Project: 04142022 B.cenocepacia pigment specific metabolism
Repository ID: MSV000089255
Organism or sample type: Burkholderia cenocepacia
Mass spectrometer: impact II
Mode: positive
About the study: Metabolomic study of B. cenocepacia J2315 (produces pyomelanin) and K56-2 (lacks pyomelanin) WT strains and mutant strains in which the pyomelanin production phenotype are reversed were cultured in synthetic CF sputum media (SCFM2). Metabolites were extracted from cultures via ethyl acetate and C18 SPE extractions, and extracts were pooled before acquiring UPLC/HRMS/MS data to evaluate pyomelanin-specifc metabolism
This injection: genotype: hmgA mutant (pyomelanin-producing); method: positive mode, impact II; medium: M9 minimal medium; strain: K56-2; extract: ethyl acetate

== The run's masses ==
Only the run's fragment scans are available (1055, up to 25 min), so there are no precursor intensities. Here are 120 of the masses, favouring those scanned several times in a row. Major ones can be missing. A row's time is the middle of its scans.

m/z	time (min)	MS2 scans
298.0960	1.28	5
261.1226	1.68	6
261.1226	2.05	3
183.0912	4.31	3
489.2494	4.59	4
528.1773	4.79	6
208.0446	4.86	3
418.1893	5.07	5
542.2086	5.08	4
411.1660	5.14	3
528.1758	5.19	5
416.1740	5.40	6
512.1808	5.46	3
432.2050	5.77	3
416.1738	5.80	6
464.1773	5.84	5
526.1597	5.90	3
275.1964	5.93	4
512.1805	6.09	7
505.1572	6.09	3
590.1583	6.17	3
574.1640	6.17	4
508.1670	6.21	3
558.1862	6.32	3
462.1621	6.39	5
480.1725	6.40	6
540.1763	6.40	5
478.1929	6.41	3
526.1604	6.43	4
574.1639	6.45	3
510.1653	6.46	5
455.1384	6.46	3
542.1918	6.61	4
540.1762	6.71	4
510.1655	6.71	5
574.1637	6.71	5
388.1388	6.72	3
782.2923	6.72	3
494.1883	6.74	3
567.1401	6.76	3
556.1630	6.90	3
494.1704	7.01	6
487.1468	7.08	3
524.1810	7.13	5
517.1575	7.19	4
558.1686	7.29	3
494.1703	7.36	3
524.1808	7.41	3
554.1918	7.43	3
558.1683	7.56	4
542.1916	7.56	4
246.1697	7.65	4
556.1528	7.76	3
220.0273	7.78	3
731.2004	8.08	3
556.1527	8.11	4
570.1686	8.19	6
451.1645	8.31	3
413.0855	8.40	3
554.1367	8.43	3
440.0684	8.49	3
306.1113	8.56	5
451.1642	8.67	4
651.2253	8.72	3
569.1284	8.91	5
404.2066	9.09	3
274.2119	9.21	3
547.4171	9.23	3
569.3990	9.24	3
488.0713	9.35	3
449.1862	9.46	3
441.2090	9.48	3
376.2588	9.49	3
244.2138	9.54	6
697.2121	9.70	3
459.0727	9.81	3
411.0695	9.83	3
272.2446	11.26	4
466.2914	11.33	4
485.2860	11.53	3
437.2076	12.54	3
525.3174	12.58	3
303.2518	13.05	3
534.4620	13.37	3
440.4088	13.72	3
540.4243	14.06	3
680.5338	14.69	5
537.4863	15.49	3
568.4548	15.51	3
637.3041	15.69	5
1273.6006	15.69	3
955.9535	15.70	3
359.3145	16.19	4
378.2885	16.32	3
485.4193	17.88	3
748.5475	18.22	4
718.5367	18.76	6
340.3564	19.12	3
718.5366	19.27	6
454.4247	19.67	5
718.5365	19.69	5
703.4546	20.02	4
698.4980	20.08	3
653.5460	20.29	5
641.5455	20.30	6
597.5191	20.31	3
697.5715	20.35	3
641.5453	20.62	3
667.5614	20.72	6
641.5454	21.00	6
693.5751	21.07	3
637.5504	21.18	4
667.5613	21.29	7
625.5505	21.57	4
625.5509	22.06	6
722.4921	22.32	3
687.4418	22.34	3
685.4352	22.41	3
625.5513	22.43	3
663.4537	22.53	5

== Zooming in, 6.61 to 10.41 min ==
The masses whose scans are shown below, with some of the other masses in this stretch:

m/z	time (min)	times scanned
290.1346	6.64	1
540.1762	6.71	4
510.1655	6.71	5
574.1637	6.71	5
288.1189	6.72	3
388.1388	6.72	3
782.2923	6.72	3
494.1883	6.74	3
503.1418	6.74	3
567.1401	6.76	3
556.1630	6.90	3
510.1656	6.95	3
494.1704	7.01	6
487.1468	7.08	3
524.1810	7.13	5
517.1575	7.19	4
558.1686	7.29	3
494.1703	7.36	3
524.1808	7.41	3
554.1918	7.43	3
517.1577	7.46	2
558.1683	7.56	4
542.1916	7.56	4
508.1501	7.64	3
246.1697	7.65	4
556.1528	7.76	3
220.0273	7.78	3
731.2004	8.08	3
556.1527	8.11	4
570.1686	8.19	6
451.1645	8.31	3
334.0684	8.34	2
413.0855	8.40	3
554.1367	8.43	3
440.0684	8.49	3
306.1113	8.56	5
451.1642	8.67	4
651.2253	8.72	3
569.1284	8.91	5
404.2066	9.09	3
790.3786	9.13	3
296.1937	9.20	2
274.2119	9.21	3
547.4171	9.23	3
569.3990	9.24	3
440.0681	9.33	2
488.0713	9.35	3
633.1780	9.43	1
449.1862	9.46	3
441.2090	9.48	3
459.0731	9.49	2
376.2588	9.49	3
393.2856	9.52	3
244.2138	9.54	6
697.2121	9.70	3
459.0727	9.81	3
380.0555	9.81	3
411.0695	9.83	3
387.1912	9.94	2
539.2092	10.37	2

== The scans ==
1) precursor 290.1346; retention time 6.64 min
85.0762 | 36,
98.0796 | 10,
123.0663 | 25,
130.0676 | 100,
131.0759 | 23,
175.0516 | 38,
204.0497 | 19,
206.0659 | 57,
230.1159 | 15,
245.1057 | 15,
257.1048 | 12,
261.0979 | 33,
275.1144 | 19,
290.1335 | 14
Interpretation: Fragments with one fitting formula: 123.0663 C5H7N4+, 85.0762 C4H9N2+.

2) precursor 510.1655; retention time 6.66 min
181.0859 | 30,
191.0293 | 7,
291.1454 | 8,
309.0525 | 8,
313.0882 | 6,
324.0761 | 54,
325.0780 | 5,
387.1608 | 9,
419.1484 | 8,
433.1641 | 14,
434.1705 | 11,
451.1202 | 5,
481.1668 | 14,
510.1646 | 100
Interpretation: Reads as calcium adduct ion (CaC17H34N4O9S+). Estimated probability 0.57.

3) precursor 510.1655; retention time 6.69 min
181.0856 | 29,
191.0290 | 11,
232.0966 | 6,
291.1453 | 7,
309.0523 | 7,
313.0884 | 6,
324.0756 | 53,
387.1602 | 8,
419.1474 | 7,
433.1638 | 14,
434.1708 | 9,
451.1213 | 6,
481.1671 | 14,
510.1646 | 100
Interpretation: Reads as calcium adduct ion (CaC17H34N4O9S+). Estimated probability 0.57.

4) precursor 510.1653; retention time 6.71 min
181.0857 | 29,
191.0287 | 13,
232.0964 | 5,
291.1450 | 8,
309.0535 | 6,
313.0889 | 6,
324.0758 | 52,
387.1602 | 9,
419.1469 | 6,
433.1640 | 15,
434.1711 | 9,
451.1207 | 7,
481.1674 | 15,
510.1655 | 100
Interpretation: Reads as calcium adduct ion (CaC17H34N4O9S+). Estimated probability 0.57.

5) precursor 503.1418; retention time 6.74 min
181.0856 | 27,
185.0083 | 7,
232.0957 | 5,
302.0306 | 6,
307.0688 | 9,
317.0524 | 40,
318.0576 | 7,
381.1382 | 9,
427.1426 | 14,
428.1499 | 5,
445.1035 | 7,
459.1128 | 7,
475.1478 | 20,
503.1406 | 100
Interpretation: Ion formula probably C23H27N4O5S2+. Estimated probability 0.71.
Peak assignments: 181.0856 C10H13O3+; 185.0083 C8H9OS2+; 232.0957 C13H14NO3+; 302.0306 C15H12NO2S2+; 307.0688 C15H17NO2S2+•; 317.0524 C14H13N4OS2+; 427.1426 C21H23N4O4S+; 459.1128 C21H23N4O4S2+; 503.1406 C23H27N4O5S2+ (precursor)

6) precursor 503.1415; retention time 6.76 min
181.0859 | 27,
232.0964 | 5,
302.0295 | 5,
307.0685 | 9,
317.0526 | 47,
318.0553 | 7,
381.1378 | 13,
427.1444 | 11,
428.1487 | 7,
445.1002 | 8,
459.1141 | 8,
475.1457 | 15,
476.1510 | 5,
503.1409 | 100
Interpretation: C23H27N4O5S2+; most likely C23H26N4O5S2 as [M+H]+. No structure assigned. Estimated probability 0.71.
Peak assignments: 181.0859 C10H13O3+; 232.0964 C13H14NO3+; 302.0295 C15H12NO2S2+; 428.1487 C21H24N4O4S+•; 459.1141 C21H23N4O4S2+; 475.1457 C22H27N4O4S2+; 503.1409 C23H27N4O5S2+ (precursor)

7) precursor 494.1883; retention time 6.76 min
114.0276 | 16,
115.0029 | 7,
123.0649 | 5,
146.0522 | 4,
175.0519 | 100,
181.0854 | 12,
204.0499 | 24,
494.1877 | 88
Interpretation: Tentative formulas, best first: C24H29N3NaO7+ 0.19. Fragments with one fitting formula: 115.0029 C4H3O4+.

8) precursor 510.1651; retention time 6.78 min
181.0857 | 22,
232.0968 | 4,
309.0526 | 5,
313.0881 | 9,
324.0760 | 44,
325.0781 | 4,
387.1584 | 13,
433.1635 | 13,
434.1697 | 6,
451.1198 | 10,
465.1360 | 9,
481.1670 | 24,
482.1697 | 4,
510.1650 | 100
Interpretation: Reads as calcium adduct ion (CaC17H34N4O9S+). Estimated probability 0.57.

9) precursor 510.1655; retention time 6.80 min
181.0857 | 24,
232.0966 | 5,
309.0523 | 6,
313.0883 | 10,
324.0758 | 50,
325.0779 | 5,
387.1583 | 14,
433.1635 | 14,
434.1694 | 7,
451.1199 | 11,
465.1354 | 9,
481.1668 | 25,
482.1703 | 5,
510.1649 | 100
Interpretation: Reads as calcium adduct ion (CaC17H34N4O9S+). Estimated probability 0.57.

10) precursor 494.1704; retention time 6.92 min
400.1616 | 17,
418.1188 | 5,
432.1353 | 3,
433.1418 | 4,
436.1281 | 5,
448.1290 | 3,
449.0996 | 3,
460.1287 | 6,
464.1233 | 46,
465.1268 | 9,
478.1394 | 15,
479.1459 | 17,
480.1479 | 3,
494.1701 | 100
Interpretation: Tentative formulas, best first: C24H29N3NaO5S+ 0.08.

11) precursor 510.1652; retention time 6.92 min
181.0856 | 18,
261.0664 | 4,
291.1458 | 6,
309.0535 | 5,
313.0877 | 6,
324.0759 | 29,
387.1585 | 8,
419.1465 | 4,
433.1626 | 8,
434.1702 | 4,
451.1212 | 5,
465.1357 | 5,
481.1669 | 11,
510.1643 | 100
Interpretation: Reads as calcium adduct ion (CaC17H34N4O9S+). Estimated probability 0.57.

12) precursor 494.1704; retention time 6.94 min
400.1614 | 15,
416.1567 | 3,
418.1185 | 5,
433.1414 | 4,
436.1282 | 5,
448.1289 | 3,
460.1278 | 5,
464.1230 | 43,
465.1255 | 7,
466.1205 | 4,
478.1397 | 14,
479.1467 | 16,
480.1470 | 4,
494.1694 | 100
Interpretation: Tentative formulas, best first: C24H29N3NaO5S+ 0.09.

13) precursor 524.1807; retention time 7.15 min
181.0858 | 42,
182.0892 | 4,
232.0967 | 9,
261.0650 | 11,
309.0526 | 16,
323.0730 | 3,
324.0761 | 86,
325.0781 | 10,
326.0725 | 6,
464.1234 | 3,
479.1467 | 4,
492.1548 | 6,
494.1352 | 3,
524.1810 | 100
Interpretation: Tentative formulas, best first: C25H31N3NaO6S+ 0.12.

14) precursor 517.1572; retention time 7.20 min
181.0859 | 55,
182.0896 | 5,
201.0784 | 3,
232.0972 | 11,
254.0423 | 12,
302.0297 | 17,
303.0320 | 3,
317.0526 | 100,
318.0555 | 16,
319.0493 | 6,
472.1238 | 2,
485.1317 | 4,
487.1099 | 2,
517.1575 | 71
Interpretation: C24H29N4O5S2+; most likely C24H28N4O5S2 as [M+H]+. No structure assigned. Estimated probability 0.70.
Peak assignments: 181.0859 C10H13O3+; 302.0297 C15H12NO2S2+; 319.0493 C13H11N4O4S+; 517.1575 C24H29N4O5S2+ (precursor)

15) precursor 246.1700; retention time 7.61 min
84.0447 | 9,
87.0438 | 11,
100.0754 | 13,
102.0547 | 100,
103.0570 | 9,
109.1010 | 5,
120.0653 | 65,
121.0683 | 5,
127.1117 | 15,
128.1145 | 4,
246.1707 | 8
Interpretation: The ion is C12H24NO4+. Estimated probability 1.00.
Peak assignments: 84.0447 C4H6NO+; 87.0438 C4H7O2+; 100.0754 C5H10NO+; 102.0547 C4H8NO2+; 109.1010 C8H13+; 120.0653 C4H10NO3+; 127.1117 C8H15O+; 246.1707 C12H24NO4+ (precursor)

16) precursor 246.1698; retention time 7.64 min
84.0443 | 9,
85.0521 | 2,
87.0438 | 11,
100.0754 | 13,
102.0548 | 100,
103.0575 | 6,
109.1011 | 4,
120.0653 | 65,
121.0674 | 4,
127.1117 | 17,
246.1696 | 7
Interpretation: The ion is C12H24NO4+. Estimated probability 1.00.
Peak assignments: 84.0443 C4H6NO+; 87.0438 C4H7O2+; 100.0754 C5H10NO+; 102.0548 C4H8NO2+; 120.0653 C4H10NO3+; 127.1117 C8H15O+; 246.1696 C12H24NO4+ (precursor)

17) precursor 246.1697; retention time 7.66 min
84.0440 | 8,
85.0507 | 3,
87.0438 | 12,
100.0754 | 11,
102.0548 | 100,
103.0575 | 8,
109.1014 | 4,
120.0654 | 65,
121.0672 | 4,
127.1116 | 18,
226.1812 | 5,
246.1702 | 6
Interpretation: The ion is C12H24NO4+. Estimated probability 1.00.
Peak assignments: 84.0440 C4H6NO+; 87.0438 C4H7O2+; 100.0754 C5H10NO+; 102.0548 C4H8NO2+; 109.1014 C8H13+; 120.0654 C4H10NO3+; 127.1116 C8H15O+; 246.1702 C12H24NO4+ (precursor)

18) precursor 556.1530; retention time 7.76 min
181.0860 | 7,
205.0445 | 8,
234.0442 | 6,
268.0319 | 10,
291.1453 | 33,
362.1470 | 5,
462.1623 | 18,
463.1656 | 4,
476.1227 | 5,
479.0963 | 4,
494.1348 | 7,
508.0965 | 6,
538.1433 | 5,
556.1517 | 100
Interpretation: Level 4: C25H21F3N7O5+.
Peak assignments: 476.1227 C23H17FN6O5+•; 479.0963 C24H14F3N4O4+; 494.1348 C23H18F2N7O4+; 508.0965 C23H13F3N7O4+; 538.1433 C25H19F3N7O4+; 556.1517 C25H21F3N7O5+ (precursor)

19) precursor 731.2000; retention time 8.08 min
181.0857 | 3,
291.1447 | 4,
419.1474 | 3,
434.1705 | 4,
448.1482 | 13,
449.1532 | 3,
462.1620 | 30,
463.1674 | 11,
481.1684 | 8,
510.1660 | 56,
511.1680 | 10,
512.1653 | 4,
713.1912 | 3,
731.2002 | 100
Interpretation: Tentative formulas, best first: C32H35N4O16+ 0.11.

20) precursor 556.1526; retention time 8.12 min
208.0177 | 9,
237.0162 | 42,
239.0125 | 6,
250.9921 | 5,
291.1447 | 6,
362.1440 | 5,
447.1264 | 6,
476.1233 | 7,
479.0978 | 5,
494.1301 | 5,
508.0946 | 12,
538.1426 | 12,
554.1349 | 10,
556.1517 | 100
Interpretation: The ion is best explained as C28H20F2N7O4+.
Peak assignments: 476.1233 C26H15FN7O2+; 494.1301 C27H16F2N6O2+•; 508.0946 C26H12F2N7O3+; 538.1426 C28H18F2N7O3+; 556.1517 C28H20F2N7O4+ (precursor)

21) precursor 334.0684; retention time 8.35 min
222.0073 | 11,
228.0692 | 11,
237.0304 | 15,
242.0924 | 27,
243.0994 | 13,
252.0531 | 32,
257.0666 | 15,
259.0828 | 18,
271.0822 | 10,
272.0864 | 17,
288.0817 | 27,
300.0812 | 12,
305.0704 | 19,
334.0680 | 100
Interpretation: Tentative formulas, best first: C12H17NO8P+ 0.63. The first would be C12H16NO8P as [M+H]+.

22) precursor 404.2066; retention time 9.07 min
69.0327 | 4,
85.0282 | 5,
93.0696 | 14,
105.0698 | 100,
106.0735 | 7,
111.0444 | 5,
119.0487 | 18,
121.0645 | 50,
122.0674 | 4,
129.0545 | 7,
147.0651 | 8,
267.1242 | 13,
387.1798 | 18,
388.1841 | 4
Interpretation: The ion is C22H30NO6+. Estimated probability 1.00.
Peak assignments: 69.0327 C4H5O+; 85.0282 C4H5O2+; 93.0696 C7H9+; 105.0698 C8H9+; 111.0444 C6H7O2+; 119.0487 C8H7O+; 121.0645 C8H9O+; 129.0545 C6H9O3+; 147.0651 C6H11O4+; 267.1242 C17H17NO2+•; 387.1798 C22H27O6+

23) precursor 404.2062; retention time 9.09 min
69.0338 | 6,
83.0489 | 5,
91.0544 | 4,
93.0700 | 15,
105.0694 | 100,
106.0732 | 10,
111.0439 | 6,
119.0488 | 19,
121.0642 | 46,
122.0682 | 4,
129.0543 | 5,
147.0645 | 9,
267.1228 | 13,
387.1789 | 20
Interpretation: C22H30NO6+; most likely C22H26O6 as [M+NH4]+. No structure assigned. Estimated probability 0.94.
Peak assignments: 69.0338 C4H5O+; 83.0489 C5H7O+; 93.0700 C7H9+; 105.0694 C8H9+; 111.0439 C6H7O2+; 119.0488 C8H7O+; 121.0642 C8H9O+; 129.0543 C6H9O3+; 147.0645 C6H11O4+; 267.1228 C14H19O5+; 387.1789 C22H27O6+
Candidates for C22H26O6 [M+NH4]+, with the chance of each: Cc1ccc(C2OC3COC(c4ccc(C)cc4)OC3C(C(O)CO)O2)cc1, p=47%; Cc1ccc(C2OCC(C(O)C(O)C3COC(c4ccc(C)cc4)O3)O2)cc1, p=9%; Cc1ccccc1C1OC2COC(c3ccccc3C)OC2C(C(O)CO)O1, p=4%; Cc1ccc(C2OCC(C3OC(c4ccc(C)cc4)OC3C(O)CO)O2)cc1, p=3%; none of these, p=37%

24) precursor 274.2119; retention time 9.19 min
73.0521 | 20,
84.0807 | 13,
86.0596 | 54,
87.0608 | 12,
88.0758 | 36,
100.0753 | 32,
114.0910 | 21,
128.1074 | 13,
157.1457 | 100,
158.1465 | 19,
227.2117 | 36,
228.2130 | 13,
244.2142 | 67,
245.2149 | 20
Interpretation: Fragin, C13H27N3O3, [M+H]+, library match (level 2). SMILES CCCCCCCC(=O)NCC(C(C)C)[N+]([O-])=NO. Compound class: Organic nitrogen compounds > Organonitrogen compounds.
Peak assignments: 84.0807 C5H10N+; 86.0596 C4H8NO+; 88.0758 C4H10NO+; 100.0753 C5H10NO+; 114.0910 C6H12NO+; 128.1074 C7H14NO+

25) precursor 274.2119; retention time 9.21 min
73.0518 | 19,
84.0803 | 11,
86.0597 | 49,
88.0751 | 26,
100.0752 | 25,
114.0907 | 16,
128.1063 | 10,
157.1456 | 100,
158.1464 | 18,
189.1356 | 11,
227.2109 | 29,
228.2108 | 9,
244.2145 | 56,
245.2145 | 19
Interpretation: Fragin, C13H27N3O3, [M+H]+, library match (level 2). SMILES CCCCCCCC(=O)NCC(C(C)C)[N+]([O-])=NO.
Peak assignments: 84.0803 C5H10N+; 86.0597 C4H8NO+; 88.0751 C4H10NO+; 100.0752 C5H10NO+; 114.0907 C6H12NO+; 128.1063 C7H14NO+

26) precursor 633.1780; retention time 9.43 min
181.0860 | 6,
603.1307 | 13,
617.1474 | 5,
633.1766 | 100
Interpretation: Ion formula probably C28H34NaO15+. Estimated probability 0.64.
Peak assignments: 181.0860 C10H13O3+; 603.1307 C26H28NaO15+; 617.1474 C27H30NaO15+; 633.1766 C28H34NaO15+ (precursor)

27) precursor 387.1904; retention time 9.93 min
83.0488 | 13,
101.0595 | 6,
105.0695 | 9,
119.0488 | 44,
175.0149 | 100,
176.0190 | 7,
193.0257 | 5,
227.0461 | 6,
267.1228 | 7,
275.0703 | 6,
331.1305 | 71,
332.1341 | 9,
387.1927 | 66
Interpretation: Fragments with one fitting formula: 105.0695 C8H9+, 101.0595 C5H9O2+, 83.0488 C5H7O+.

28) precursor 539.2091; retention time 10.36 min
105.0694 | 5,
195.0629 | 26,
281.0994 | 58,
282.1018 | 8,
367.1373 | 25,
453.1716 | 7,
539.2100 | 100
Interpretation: The ion is C24H36NaO12+. Estimated probability 1.00.
Peak assignments: 105.0694 C8H9+; 195.0629 C8H12NaO4+; 281.0994 C12H18NaO6+; 367.1373 C18H23O8+; 453.1716 C20H30NaO10+; 539.2100 C24H36NaO12+ (precursor)

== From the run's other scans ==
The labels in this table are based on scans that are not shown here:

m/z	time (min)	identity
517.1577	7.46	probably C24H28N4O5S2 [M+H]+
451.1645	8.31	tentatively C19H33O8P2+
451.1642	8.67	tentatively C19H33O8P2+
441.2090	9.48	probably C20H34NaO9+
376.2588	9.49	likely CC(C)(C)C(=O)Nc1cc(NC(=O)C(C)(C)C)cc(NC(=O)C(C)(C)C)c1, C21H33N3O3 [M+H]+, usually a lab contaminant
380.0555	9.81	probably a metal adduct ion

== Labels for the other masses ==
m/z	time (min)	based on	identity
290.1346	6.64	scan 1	no label
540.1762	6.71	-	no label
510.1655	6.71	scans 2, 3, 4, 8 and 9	probably a calcium adduct ion
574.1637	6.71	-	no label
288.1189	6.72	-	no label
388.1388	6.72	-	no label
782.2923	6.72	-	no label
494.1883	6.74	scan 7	no label
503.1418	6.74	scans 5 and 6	probably C23H26N4O5S2 [M+H]+
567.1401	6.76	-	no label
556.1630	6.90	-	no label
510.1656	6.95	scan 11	probably a calcium adduct ion
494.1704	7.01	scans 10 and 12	no label
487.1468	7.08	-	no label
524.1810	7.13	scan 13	no label
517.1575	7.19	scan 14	probably C24H28N4O5S2 [M+H]+
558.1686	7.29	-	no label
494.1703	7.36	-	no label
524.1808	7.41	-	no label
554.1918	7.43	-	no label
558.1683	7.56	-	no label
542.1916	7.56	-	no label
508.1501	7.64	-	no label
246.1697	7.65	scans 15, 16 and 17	C12H24NO4+
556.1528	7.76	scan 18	C25H21F3N7O5+
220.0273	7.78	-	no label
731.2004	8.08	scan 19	no label
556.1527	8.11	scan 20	C28H20F2N7O4+
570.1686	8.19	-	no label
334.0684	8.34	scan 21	no label
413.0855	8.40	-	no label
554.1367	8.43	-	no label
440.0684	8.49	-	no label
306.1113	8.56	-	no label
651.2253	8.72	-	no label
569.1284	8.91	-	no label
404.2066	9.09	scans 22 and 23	probably C22H26O6 [M+NH4]+
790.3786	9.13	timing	probably [2M+NH4]+ of the molecule that gives 404.2066 (C22H26O6)
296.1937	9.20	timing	probably [M+Na]+ of the molecule that gives 274.2119 (putatively Fragin)
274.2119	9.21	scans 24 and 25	putatively Fragin, C13H27N3O3 [M+H]+
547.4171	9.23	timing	probably [2M+H]+ of the molecule that gives 274.2119 (putatively Fragin)
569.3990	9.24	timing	probably [2M+Na]+ of the molecule that gives 274.2119 (putatively Fragin)
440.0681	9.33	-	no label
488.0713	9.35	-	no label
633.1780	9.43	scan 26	tentatively C28H34NaO15+
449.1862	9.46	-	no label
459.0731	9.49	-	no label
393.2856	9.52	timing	probably [M+NH4]+ of the molecule that gives 376.2588 (C21H33N3O3), usually a lab contaminant
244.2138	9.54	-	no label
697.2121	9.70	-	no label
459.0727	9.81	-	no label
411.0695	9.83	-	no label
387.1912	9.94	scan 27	no label
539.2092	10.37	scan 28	C24H36NaO12+

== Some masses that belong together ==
- At 9.09 min, 2 masses probably come from one molecule, C22H26O6: 404.2066 [M+NH4]+ and 790.3786 [2M+NH4]+.
- At 9.21 min, 4 masses probably come from one molecule, putatively Fragin (C13H27N3O3): 274.2119 [M+H]+, 296.1937 [M+Na]+, 547.4171 [2M+H]+ and 569.3990 [2M+Na]+.
- At 9.49 min, 2 masses probably come from one molecule, likely CC(C)(C)C(=O)Nc1cc(NC(=O)C(C)(C)C)cc(NC(=O)C(C)(C)C)c1 (C21H33N3O3), usually a lab contaminant: 376.2588 [M+H]+ and 393.2856 [M+NH4]+.